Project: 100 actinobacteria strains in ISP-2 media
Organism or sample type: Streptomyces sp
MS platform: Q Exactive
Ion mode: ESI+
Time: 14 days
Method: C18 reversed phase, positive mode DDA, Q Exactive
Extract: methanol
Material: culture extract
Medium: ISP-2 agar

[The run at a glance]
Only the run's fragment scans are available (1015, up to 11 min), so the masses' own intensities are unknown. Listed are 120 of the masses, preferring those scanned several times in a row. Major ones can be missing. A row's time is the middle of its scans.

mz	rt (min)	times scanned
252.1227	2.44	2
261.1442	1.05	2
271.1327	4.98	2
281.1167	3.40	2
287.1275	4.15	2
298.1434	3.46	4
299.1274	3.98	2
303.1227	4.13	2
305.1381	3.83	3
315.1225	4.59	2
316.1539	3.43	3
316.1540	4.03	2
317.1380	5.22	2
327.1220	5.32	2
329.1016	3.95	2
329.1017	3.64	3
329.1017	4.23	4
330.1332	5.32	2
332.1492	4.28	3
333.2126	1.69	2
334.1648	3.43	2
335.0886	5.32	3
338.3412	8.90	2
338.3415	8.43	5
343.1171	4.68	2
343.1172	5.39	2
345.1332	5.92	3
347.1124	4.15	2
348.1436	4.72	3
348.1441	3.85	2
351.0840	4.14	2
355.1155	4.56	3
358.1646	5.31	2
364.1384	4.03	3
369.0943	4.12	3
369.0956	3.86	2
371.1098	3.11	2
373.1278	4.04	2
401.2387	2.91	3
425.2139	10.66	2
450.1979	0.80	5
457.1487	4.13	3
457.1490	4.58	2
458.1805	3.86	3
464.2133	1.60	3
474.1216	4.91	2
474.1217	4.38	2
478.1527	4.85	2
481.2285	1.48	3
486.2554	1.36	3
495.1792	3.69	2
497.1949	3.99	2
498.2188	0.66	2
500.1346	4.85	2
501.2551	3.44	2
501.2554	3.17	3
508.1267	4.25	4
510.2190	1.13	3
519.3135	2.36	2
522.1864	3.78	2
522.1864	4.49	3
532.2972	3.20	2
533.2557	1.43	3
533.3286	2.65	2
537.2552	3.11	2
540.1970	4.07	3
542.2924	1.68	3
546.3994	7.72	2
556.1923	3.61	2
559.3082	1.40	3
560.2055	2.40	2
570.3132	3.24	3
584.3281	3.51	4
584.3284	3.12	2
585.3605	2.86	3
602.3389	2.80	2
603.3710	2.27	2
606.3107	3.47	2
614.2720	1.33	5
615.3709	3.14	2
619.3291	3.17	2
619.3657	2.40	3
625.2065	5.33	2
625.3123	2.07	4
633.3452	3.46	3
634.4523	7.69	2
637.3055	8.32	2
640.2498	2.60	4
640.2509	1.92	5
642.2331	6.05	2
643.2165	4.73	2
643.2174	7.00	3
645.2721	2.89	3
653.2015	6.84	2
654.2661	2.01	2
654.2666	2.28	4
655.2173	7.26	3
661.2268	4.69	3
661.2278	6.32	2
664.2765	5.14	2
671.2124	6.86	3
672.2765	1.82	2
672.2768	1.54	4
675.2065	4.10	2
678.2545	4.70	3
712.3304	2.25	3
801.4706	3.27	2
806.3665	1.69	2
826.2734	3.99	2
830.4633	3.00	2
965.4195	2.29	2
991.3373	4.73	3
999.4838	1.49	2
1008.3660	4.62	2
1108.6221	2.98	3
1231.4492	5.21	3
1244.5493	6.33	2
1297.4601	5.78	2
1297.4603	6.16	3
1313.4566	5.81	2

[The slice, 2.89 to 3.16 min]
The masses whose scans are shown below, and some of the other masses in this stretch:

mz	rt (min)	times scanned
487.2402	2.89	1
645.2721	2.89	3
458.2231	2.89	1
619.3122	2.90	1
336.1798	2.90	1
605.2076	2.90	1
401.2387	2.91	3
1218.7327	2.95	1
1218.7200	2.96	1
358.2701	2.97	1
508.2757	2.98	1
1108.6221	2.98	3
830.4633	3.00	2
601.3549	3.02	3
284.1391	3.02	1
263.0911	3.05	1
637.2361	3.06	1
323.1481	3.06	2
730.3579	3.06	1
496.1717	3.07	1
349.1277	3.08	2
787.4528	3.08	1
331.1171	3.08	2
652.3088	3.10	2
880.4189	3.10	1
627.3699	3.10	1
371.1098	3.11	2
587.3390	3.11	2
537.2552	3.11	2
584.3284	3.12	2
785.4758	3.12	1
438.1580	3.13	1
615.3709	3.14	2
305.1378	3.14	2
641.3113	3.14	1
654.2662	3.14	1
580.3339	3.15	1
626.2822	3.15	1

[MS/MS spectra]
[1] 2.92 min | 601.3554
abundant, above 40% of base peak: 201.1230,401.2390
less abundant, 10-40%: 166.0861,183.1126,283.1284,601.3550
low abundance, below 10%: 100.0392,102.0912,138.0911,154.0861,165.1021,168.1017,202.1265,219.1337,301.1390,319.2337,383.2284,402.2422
Putatively deferrioxamine E (C27H48N6O9, [M+H]+): O=C1CCC(=O)N(O)CCCCCNC(=O)CCC(=O)N(O)CCCCCNC(=O)CCC(=O)N(O)CCCCCN1. (Macrolactams)

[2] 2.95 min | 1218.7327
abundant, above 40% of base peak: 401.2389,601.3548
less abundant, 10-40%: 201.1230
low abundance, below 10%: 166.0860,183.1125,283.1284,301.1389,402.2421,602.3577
Ion formula C54H100N13O18+; adduct and structure open. Another ion of the same compound would help confirm this. Much of the strong signal is not assigned to this ion.

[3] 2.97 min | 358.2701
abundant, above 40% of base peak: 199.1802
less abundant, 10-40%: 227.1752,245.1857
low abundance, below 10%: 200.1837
C18H36N3O4+; most likely C18H35N3O4 as [M+H]+. No structure assigned. Estimated probability 0.99.
Structure candidates for C18H35N3O4 [M+H]+, most likely first:
  Leu-leu-leu, CC(C)CC(N)C(=O)NC(CC(C)C)C(=O)NC(CC(C)C)C(=O)O, p=0.17
  Ile-Ile-Ile, CCC(C)C(N)C(=O)NC(C(=O)NC(C(=O)O)C(C)CC)C(C)CC, p=0.03
  other, p=0.80

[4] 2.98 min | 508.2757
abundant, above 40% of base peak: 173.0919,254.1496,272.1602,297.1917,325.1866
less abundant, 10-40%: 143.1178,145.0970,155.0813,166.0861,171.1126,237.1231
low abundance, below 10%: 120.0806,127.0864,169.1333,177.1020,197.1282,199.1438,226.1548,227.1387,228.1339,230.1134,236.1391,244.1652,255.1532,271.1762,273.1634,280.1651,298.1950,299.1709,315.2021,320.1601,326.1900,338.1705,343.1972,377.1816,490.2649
C24H38N5O7+; most likely C24H37N5O7 as [M+H]+. No structure assigned. Estimated probability 0.99.

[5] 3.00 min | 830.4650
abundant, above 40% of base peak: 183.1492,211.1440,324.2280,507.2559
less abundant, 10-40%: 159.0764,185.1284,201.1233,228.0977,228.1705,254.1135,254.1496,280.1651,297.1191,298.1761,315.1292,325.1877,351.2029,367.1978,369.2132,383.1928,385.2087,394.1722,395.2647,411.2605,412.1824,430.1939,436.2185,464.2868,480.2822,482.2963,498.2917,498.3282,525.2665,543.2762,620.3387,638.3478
By mass alone: 159.0764 C6H11N2O3+.

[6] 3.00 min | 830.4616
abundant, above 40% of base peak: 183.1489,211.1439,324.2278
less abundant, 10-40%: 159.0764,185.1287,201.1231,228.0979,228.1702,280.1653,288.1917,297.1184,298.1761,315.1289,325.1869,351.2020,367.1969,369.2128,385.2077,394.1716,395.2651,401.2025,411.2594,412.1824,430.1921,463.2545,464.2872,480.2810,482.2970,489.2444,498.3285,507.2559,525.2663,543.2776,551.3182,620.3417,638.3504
Best ion formula, uncertain: C36H64N9O13+. Another ion of the same compound would help confirm this. Estimated probability 0.59.

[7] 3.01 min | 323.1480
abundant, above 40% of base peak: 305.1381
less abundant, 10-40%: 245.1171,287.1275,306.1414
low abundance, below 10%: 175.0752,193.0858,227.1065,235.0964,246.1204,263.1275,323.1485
Ion formula C17H23O6+; adduct and structure open. Estimated probability 0.97.

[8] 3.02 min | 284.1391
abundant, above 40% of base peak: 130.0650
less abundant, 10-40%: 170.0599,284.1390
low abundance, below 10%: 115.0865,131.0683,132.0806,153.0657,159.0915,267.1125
cyclo(L-Trp-L-Pro), C16H17N3O2, [M+H]+, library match (level 2). SMILES O=C1NC(Cc2c[nH]c3ccccc23)C(=O)N2CCCC12 Regioisomers cannot be ruled out by MS2.

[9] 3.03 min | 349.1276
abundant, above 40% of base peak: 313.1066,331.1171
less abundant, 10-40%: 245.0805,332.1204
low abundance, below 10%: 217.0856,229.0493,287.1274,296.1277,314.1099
C18H21O7+; most likely C18H20O7 as [M+H]+. No structure assigned. Estimated probability 0.93.
Structure candidates for C18H20O7 [M+H]+, most likely first:
  15-O-desmethyl-(5Z)-7-oxozeaenol, CC1CC=CC(=O)C(O)C(O)CC=Cc2cc(O)cc(O)c2C(=O)O1, p=0.14
  other, p=0.86

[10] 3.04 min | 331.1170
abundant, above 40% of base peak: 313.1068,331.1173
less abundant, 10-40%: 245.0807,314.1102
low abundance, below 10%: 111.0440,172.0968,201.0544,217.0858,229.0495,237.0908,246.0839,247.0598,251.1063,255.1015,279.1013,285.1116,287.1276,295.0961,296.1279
Ion formula C18H19O6+; adduct and structure open. Estimated probability 0.99.

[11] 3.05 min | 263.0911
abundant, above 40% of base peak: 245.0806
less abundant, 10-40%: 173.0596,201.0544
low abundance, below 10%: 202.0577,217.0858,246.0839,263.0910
C14H15O5+; most likely C14H14O5 as [M+H]+. No structure assigned. Estimated probability 0.99.
Structure candidates for C14H14O5 [M+H]+, most likely first:
  5-(7-hydroxy-2-oxochromen-4-yl)pentanoic acid, O=C(O)CCCCc1cc(=O)oc2cc(O)ccc12, p=0.18
  other, p=0.82

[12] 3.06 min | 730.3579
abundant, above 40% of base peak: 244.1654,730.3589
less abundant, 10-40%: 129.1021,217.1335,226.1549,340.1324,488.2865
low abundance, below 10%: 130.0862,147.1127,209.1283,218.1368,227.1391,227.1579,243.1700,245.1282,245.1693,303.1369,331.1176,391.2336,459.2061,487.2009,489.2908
C35H52N7O8S+; most likely C35H51N7O8S as [M+H]+. No structure assigned. Estimated probability 0.94.
Structure candidates for C35H51N7O8S [M+H]+, most likely first:
  CSCCC(NC(=O)C1CCC(=O)N1)C(=O)N1CCCC1C(=O)NC(Cc1ccccc1)C(=O)N1CCCC1C(=O)NC(CCCCN)C(=O)O (in silico), p=0.23
  other, p=0.77

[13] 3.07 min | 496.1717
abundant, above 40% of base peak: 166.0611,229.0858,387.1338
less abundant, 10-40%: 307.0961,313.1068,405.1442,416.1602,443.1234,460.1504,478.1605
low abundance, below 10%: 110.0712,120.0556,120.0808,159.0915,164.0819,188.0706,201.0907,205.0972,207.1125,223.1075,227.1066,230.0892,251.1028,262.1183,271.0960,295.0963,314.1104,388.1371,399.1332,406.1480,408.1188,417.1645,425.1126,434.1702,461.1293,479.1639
Best ion formula, uncertain: C25H26N3O8+. Estimated probability 0.59.

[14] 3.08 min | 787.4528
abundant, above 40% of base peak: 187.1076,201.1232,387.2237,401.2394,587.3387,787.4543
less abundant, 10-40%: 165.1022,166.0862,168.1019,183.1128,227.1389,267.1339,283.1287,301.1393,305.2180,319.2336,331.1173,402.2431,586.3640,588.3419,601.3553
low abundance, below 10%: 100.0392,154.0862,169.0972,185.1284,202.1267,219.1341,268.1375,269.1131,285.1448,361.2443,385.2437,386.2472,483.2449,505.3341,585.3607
By mass alone: 169.0972 C8H13N2O2+, 165.1022 C9H13N2O+, 154.0862 C8H12NO2+, 100.0392 C4H6NO2+.

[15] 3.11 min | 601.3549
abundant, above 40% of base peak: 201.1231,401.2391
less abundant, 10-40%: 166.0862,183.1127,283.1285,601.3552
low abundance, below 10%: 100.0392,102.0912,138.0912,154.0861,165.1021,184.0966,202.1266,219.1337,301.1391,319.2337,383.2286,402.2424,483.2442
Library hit: deferrioxamine E; C27H48N6O9; [M+H]+; O=C1CCC(=O)N(O)CCCCCNC(=O)CCC(=O)N(O)CCCCCNC(=O)CCC(=O)N(O)CCCCCN1. Stereochemistry is not determined. (Macrolactams)

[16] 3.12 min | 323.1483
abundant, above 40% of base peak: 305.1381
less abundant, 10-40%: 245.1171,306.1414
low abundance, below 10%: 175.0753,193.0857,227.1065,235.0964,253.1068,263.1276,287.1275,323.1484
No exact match. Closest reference: a known compound, CC1(O)CC(=O)OC2Cc3c(O)cc(O)cc3OC21 ([M+H]+ 267.0863), shifted by +56.0626 (+C4H8). (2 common, 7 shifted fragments) Ion C17H23O6+, neutral C17H22O6. The scaffold is a hypothesis.

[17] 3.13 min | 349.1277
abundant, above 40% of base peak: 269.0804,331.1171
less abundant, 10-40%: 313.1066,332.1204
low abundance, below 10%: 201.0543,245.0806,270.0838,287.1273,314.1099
C18H21O7+; most likely C18H20O7 as [M+H]+. No structure assigned. Estimated probability 0.96.
Structure candidates for C18H20O7 [M+H]+, most likely first:
  15-O-desmethyl-(5Z)-7-oxozeaenol, CC1CC=CC(=O)C(O)C(O)CC=Cc2cc(O)cc(O)c2C(=O)O1, p=0.14
  other, p=0.86

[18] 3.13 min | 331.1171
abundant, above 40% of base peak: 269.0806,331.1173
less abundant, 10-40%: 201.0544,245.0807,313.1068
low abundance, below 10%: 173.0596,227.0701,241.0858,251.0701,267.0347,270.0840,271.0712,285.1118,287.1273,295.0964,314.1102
Ion formula C18H19O6+; adduct and structure open. Estimated probability 1.00.

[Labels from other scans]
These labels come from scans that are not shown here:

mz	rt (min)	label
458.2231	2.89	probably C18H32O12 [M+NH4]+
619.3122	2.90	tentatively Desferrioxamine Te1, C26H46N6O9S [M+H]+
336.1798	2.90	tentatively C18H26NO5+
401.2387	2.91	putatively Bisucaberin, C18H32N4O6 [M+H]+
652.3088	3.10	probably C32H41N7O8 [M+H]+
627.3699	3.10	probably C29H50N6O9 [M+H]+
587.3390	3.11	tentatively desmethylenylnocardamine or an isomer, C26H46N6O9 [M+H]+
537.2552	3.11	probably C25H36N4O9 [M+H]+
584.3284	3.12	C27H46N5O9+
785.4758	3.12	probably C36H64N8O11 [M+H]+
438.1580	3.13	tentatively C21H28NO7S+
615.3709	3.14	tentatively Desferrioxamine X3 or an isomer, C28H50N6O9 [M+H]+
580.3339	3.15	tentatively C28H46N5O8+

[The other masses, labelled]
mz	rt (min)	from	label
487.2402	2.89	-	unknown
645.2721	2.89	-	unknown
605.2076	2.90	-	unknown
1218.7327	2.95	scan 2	probably C54H100N13O18+ (the spectrum may be mixed)
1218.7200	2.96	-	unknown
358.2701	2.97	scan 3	probably C18H35N3O4 [M+H]+
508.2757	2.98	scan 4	probably C24H37N5O7 [M+H]+
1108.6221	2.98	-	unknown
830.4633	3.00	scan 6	tentatively C36H64N9O13+
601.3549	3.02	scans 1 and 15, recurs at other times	putatively deferrioxamine E, C27H48N6O9 [M+H]+ (perhaps background, or a peak's tail)
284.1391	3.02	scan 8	putatively cyclo(L-Trp-L-Pro), C16H17N3O2 [M+H]+
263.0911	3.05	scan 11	probably C14H14O5 [M+H]+
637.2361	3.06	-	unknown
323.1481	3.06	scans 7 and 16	probably C17H22O6 [M+H]+
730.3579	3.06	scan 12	probably C35H51N7O8S [M+H]+
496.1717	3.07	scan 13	tentatively C25H26N3O8+
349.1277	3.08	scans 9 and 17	probably C18H20O7 [M+H]+
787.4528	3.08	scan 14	unknown
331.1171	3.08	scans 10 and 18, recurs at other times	C18H19O6+ (perhaps background, or a peak's tail)
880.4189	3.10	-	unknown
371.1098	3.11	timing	probably [M+Na]+ of the molecule that gives 349.1277 (C18H20O7)
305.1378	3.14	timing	probably [M+H-H2O]+ of the molecule that gives 323.1481 (C17H22O6)
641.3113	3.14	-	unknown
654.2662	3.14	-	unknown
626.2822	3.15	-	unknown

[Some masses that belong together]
- At 3.06 min, 2 masses probably come from one molecule, C17H22O6: 323.1481 [M+H]+ and 305.1378 [M+H-H2O]+.
- At 3.08 min, 2 masses probably come from one molecule, C18H20O7: 349.1277 [M+H]+ and 371.1098 [M+Na]+.